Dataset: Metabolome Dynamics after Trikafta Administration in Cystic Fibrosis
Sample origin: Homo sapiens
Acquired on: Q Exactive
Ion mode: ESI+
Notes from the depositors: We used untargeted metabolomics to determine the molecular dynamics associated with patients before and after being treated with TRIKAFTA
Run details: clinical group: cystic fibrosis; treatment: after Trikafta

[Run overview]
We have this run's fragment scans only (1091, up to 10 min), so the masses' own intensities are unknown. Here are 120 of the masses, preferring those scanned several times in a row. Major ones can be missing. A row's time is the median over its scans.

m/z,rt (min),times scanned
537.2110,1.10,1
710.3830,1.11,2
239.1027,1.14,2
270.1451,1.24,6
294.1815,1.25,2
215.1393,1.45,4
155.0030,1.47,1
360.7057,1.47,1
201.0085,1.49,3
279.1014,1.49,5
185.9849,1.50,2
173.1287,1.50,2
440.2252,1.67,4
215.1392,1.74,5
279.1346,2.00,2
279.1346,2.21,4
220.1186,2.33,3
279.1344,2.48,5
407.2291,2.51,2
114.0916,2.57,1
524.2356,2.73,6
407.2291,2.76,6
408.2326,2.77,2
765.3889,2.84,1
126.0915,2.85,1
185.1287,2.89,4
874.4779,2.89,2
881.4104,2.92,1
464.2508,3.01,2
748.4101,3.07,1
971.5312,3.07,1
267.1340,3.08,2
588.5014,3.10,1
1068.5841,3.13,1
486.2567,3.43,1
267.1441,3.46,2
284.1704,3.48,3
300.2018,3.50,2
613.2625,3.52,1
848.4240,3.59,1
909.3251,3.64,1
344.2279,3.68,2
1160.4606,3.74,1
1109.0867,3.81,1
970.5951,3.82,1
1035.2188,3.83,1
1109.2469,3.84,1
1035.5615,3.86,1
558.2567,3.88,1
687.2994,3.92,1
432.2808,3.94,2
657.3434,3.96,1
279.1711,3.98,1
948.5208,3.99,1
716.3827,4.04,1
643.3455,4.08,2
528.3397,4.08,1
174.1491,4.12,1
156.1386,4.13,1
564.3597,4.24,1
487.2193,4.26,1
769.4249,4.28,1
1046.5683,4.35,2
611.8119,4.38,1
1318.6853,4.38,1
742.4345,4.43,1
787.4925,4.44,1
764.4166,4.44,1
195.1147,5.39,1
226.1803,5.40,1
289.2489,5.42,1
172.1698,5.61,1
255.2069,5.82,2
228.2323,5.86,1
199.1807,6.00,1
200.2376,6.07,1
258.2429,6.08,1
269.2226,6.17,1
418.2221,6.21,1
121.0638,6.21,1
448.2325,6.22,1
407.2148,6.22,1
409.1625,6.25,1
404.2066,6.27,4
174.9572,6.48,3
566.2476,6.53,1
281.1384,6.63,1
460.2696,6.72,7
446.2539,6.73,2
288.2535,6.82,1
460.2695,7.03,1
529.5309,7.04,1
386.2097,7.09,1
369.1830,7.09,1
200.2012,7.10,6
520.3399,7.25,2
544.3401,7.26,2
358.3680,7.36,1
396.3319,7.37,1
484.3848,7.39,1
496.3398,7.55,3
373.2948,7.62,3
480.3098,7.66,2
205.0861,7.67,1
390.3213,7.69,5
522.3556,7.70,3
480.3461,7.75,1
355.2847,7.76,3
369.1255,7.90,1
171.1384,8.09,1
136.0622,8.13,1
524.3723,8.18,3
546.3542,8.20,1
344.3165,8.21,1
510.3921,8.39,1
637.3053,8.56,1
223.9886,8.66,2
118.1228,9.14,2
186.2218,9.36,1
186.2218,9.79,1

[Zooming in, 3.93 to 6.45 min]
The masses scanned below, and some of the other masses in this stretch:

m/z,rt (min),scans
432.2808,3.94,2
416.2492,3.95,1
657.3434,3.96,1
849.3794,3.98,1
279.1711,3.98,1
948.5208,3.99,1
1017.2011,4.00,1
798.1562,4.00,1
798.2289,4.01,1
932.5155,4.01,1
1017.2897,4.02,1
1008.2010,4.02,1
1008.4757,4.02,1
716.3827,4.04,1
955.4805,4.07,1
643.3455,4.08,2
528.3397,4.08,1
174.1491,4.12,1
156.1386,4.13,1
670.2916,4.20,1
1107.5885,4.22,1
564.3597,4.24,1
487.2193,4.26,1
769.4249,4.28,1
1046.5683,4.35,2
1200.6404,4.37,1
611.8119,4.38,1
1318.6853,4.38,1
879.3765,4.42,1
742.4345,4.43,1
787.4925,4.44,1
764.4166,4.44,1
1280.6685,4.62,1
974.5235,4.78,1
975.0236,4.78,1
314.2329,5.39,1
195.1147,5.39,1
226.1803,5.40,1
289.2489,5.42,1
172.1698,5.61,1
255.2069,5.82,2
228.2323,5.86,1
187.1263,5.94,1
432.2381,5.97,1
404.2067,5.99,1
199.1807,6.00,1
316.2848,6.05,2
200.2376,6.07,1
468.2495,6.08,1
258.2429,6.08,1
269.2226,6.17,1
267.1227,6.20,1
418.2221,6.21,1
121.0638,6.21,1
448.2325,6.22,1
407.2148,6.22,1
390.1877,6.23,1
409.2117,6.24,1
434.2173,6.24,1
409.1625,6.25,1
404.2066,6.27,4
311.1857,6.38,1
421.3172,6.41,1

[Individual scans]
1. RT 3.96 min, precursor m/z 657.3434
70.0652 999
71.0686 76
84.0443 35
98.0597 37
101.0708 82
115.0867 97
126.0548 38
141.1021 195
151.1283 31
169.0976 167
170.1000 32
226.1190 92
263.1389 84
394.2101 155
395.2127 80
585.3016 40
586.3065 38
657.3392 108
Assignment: Ion C32H46N7O8+, likely [M+H]+ of C32H45N7O8; structure open. (p = 0.91) Class: Polypeptides. The selected precursor is its M+1 isotope peak.

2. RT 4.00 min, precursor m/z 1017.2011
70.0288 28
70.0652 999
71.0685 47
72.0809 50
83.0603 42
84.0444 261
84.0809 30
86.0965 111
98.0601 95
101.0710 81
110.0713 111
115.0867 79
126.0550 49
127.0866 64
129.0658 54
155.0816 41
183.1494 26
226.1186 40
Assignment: Small ions: 129.0658 C5H9N2O2+, 127.0866 C6H11N2O+, 115.0867 C5H11N2O+, 110.0713 C5H8N3+, 101.0710 C4H9N2O+, 98.0601 C5H8NO+, 86.0965 C5H12N+, 84.0444 C4H6NO+, 70.0652 C4H8N+. Formula: undetermined. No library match.

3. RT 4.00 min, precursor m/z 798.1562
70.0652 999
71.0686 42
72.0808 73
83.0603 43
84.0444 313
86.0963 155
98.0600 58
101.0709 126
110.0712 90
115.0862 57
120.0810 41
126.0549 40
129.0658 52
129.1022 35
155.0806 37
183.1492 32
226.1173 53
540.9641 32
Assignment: Small ions: 129.0658 C5H9N2O2+, 115.0862 C5H11N2O+, 110.0712 C5H8N3+, 101.0709 C4H9N2O+, 98.0600 C5H8NO+, 86.0963 C5H12N+, 84.0444 C4H6NO+, 72.0808 C4H10N+, 70.0652 C4H8N+. Formula: undetermined. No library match.

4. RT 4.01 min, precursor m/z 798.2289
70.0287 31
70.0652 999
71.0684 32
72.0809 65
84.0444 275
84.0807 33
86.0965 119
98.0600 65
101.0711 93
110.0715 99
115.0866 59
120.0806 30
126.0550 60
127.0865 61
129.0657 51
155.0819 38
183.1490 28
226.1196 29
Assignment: Small ions: 129.0657 C5H9N2O2+, 127.0865 C6H11N2O+, 126.0550 C6H8NO2+, 115.0866 C5H11N2O+, 110.0715 C5H8N3+, 101.0711 C4H9N2O+, 98.0600 C5H8NO+, 86.0965 C5H12N+, 84.0444 C4H6NO+, 72.0809 C4H10N+, 70.0652 C4H8N+. Formula: undetermined. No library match.

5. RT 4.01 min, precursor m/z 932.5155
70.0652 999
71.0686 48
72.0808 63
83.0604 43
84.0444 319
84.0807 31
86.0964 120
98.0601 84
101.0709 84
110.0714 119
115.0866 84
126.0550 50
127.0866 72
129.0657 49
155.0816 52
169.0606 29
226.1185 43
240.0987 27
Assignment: Small ions: 155.0816 C7H11N2O2+, 127.0866 C6H11N2O+, 126.0550 C6H8NO2+, 115.0866 C5H11N2O+, 110.0714 C5H8N3+, 101.0709 C4H9N2O+, 98.0601 C5H8NO+, 86.0964 C5H12N+, 84.0444 C4H6NO+, 72.0808 C4H10N+, 70.0652 C4H8N+. Formula: undetermined. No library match.

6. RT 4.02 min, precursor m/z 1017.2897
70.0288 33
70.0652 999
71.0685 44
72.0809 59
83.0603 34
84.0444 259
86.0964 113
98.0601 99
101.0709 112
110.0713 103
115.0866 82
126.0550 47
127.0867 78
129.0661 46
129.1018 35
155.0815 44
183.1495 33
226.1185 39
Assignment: Small ions: 127.0867 C6H11N2O+, 115.0866 C5H11N2O+, 110.0713 C5H8N3+, 101.0709 C4H9N2O+, 98.0601 C5H8NO+, 86.0964 C5H12N+, 84.0444 C4H6NO+, 72.0809 C4H10N+, 70.0652 C4H8N+. Formula: undetermined. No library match.

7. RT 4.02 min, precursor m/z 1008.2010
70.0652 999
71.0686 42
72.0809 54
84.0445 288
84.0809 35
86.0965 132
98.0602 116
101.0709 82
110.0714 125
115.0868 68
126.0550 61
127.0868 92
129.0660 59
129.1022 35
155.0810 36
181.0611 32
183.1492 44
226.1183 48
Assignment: Small ions: 129.0660 C5H9N2O2+, 127.0868 C6H11N2O+, 126.0550 C6H8NO2+, 115.0868 C5H11N2O+, 110.0714 C5H8N3+, 101.0709 C4H9N2O+, 98.0602 C5H8NO+, 86.0965 C5H12N+, 84.0445 C4H6NO+, 72.0809 C4H10N+, 70.0652 C4H8N+. Formula: undetermined. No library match.

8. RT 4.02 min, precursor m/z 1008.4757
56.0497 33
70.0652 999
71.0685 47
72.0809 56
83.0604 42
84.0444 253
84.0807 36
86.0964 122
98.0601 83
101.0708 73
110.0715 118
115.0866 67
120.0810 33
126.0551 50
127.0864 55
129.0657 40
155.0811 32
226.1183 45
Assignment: Small ions: 127.0864 C6H11N2O+, 126.0551 C6H8NO2+, 115.0866 C5H11N2O+, 110.0715 C5H8N3+, 101.0708 C4H9N2O+, 98.0601 C5H8NO+, 86.0964 C5H12N+, 84.0444 C4H6NO+, 72.0809 C4H10N+, 70.0652 C4H8N+. Formula: undetermined. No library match.

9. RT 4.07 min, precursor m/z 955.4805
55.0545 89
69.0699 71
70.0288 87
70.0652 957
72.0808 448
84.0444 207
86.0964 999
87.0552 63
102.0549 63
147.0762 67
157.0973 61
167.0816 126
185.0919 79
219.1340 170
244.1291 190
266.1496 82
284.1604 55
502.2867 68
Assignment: Small ions: 167.0816 C8H11N2O2+, 157.0973 C7H13N2O2+, 147.0762 C5H11N2O3+, 102.0549 C4H8NO2+, 87.0552 C3H7N2O+, 86.0964 C5H12N+, 84.0444 C4H6NO+, 72.0808 C4H10N+, 70.0652 C4H8N+, 70.0288 C3H4NO+, 69.0699 C5H9+, 55.0545 C4H7+. Formula: undetermined. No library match.

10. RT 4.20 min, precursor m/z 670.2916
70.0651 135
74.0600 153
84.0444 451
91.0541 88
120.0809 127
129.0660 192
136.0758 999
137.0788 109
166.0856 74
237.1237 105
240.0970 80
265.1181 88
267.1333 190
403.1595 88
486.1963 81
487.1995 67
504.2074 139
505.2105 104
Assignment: Ion C32H41N6O10+, likely [M+H]+ of C32H40N6O10; structure open. (p = 0.85) Class: Polypeptides. The selected precursor is its M+1 isotope peak.

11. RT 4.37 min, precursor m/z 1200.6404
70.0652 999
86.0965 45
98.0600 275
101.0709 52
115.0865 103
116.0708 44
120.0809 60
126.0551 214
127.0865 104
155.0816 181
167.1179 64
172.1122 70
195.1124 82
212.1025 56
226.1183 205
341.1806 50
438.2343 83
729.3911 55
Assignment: Tentative composition C59H86N13O14+. (p = 0.53).
Assigned peaks:
m/z 70.0652 C4H8N+
m/z 86.0965 C5H12N+
m/z 98.0600 C5H8NO+
m/z 101.0709 C4H9N2O+
m/z 115.0865 C5H11N2O+
m/z 116.0708 C5H10NO2+
m/z 120.0809 C8H10N+
m/z 126.0551 C6H8NO2+
m/z 127.0865 C6H11N2O+
m/z 155.0816 C7H11N2O2+
m/z 167.1179 C9H15N2O+
m/z 172.1122 C12H14N+
m/z 195.1124 C10H15N2O2+
m/z 212.1025 C9H14N3O3+
m/z 226.1183 C10H16N3O3+

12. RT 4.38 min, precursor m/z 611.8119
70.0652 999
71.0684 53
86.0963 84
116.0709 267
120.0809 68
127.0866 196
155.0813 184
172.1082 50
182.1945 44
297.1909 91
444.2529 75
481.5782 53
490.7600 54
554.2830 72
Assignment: Small ions: 172.1082 C7H14N3O2+, 155.0813 C7H11N2O2+, 127.0866 C6H11N2O+, 120.0809 C8H10N+, 116.0709 C5H10NO2+, 86.0963 C5H12N+, 70.0652 C4H8N+. Formula: undetermined. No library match.

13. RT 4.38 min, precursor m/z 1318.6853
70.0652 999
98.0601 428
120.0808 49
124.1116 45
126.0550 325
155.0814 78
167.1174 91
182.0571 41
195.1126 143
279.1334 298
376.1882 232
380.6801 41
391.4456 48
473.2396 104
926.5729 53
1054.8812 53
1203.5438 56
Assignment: Small ions: 155.0814 C7H11N2O2+, 126.0550 C6H8NO2+, 98.0601 C5H8NO+, 70.0652 C4H8N+. Formula: undetermined. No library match.

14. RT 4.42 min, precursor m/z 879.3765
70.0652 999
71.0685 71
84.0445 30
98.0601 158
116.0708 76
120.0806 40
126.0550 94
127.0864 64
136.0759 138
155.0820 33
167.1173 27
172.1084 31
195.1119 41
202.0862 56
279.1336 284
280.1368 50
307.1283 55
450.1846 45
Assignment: Small ions: 136.0759 C8H10NO+, 127.0864 C6H11N2O+, 126.0550 C6H8NO2+, 116.0708 C5H10NO2+, 98.0601 C5H8NO+, 70.0652 C4H8N+. Formula: undetermined. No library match.

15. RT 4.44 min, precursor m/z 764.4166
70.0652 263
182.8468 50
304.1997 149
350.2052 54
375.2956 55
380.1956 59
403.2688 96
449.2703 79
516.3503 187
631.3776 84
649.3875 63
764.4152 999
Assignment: Ion C34H59N7NaO11+, likely [M+Na]+ of C34H59N7O11; structure open. (p = 0.77).
Assigned peaks:
m/z 70.0652 C4H8N+
m/z 304.1997 C15H27N3NaO2+
m/z 764.4152 C34H59N7NaO11+ (precursor)

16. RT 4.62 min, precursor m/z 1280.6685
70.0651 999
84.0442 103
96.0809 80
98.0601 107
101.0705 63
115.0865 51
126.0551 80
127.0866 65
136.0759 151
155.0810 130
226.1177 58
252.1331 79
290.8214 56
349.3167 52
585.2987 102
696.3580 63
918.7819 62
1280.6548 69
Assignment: Small ions: 136.0759 C8H10NO+, 127.0866 C6H11N2O+, 126.0551 C6H8NO2+, 115.0865 C5H11N2O+, 101.0705 C4H9N2O+, 98.0601 C5H8NO+, 96.0809 C6H10N+, 84.0442 C4H6NO+, 70.0651 C4H8N+. Formula: undetermined. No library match.

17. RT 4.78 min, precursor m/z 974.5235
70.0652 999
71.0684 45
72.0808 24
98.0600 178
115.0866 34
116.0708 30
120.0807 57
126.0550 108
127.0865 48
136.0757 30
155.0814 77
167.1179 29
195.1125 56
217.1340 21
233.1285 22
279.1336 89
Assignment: Tentatively Ovemotide, CC(C)CC(NC(=O)C(N)Cc1ccc(O)cc1)C(=O)NC(CCC(=O)O)C(=O)N1CCCC1C(=O)NCC(=O)N1CCCC1C(=O)NC(C(=O)NC(C(=O)NC(C(=O)O)C(C)C)C(C)O)C(C)C or a related isomer (C46H71N9O14, [M+H]+). (p = 0.56).
Assigned peaks:
m/z 70.0652 C4H8N+
m/z 98.0600 C5H8NO+
m/z 120.0807 C8H10N+
m/z 126.0550 C6H8NO2+
m/z 127.0865 C6H11N2O+
m/z 155.0814 C7H11N2O2+
m/z 195.1125 C10H15N2O2+
m/z 279.1336 C14H19N2O4+

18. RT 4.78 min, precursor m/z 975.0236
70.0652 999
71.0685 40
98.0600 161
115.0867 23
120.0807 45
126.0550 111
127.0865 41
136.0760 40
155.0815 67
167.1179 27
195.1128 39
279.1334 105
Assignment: Small ions: 155.0815 C7H11N2O2+, 126.0550 C6H8NO2+, 98.0600 C5H8NO+, 70.0652 C4H8N+. Formula: undetermined. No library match.

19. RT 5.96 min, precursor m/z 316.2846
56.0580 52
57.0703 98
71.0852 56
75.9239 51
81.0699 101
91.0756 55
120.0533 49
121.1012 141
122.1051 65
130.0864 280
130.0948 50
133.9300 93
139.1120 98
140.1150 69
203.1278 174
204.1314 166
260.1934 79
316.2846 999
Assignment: Ion formula C18H38NO3+; adduct and structure open. A better scan would help confirm this.

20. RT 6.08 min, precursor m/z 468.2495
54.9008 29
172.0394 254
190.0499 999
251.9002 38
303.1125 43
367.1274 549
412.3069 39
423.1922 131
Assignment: Tentative composition C26H34N3O5+. (p = 0.77).
Assigned peaks:
m/z 172.0394 C10H6NO2+
m/z 190.0499 C10H8NO3+
m/z 423.1922 C24H27N2O5+

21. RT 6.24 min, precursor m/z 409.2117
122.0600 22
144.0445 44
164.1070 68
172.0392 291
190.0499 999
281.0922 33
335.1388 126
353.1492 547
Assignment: Neutral losses: C4H8 to 353.1492. Small ions: 164.1070 C10H14NO+. Formula candidates: C24H29N2O4+, score 0.37. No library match.

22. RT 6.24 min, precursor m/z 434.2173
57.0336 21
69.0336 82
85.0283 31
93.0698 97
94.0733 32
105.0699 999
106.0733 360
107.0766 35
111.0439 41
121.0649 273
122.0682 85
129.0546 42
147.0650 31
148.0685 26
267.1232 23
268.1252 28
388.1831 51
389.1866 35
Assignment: Small ions: 121.0649 C8H9O+, 105.0699 C8H9+, 93.0698 C7H9+, 69.0336 C4H5O+. Formula: undetermined. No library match.

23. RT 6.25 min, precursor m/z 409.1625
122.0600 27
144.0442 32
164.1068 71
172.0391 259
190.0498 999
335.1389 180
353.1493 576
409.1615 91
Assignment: Ion formula C22H26NaO6+; adduct and structure open. This ion alone may not settle the call. Much of the strong signal is not assigned to this ion.

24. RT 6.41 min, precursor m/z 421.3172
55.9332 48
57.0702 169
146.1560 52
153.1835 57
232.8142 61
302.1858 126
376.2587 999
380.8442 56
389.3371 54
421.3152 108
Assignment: Neutral losses: C2H7N to 376.2587. Small ions: 57.0702 C4H9+. Formula candidates: C23H41N4O3+, score 0.13. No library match.

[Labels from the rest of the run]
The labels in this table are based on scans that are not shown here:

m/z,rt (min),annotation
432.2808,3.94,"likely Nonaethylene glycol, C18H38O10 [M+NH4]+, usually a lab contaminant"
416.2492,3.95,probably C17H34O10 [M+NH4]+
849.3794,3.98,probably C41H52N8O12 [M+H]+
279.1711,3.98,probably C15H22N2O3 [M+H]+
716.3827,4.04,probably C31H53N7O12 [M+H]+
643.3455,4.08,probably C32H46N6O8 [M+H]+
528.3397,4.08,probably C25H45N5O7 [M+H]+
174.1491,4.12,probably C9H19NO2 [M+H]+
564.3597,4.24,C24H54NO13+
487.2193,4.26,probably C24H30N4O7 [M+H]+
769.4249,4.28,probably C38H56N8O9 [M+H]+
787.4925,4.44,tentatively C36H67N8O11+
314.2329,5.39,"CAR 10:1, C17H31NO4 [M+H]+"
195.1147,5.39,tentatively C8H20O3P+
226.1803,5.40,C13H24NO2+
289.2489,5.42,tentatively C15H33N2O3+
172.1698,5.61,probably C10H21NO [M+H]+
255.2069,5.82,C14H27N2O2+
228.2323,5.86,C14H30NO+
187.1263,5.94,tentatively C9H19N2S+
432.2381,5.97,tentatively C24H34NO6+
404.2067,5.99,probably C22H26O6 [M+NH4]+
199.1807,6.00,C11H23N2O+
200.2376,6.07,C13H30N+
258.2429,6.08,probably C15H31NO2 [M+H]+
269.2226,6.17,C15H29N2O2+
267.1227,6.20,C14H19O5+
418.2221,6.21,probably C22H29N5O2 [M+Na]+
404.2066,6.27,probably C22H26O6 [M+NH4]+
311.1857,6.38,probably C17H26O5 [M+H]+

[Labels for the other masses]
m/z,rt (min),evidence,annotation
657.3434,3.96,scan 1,perhaps an isotope peak of C32H46N7O8+
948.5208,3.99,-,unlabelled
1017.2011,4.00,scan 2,unlabelled
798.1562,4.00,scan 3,unlabelled
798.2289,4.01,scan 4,unlabelled
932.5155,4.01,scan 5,unlabelled
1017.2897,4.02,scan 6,unlabelled
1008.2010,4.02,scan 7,unlabelled
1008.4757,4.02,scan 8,unlabelled
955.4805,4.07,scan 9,unlabelled
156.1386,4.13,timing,probably [M+H-H2O]+ of the molecule that gives 174.1491 (C9H19NO2)
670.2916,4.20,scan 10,perhaps an isotope peak of C32H41N6O10+
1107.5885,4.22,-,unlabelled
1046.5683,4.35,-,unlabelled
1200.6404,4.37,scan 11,tentatively C59H86N13O14+
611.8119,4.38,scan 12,unlabelled
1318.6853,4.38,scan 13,unlabelled
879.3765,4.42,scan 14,unlabelled
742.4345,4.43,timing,probably [M+H]+ of the molecule that gives 764.4166 (C34H59N7O11)
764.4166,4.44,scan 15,probably C34H59N7O11 [M+Na]+
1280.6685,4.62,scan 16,unlabelled
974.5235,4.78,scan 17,"tentatively Ovemotide or an isomer, C46H71N9O14 [M+H]+"
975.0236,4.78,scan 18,unlabelled
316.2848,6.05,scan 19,probably C18H38NO3+
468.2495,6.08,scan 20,tentatively C26H34N3O5+
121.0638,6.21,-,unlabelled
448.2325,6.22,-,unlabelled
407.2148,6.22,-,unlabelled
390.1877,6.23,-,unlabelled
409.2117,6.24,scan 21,unlabelled
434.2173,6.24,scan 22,unlabelled
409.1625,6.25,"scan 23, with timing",probably [M+Na]+ of the molecule that gives 404.2066 (C22H26O6)
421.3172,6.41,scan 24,unlabelled

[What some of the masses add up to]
- At 4.12 min, 2 masses probably come from one molecule, C9H19NO2: 174.1491 [M+H]+ and 156.1386 [M+H-H2O]+.
- At 4.44 min, 2 masses probably come from one molecule, C34H59N7O11: 764.4166 [M+Na]+ and 742.4345 [M+H]+.
- At 6.27 min, 2 masses probably come from one molecule, C22H26O6: 404.2066 [M+NH4]+ and 409.1625 [M+Na]+.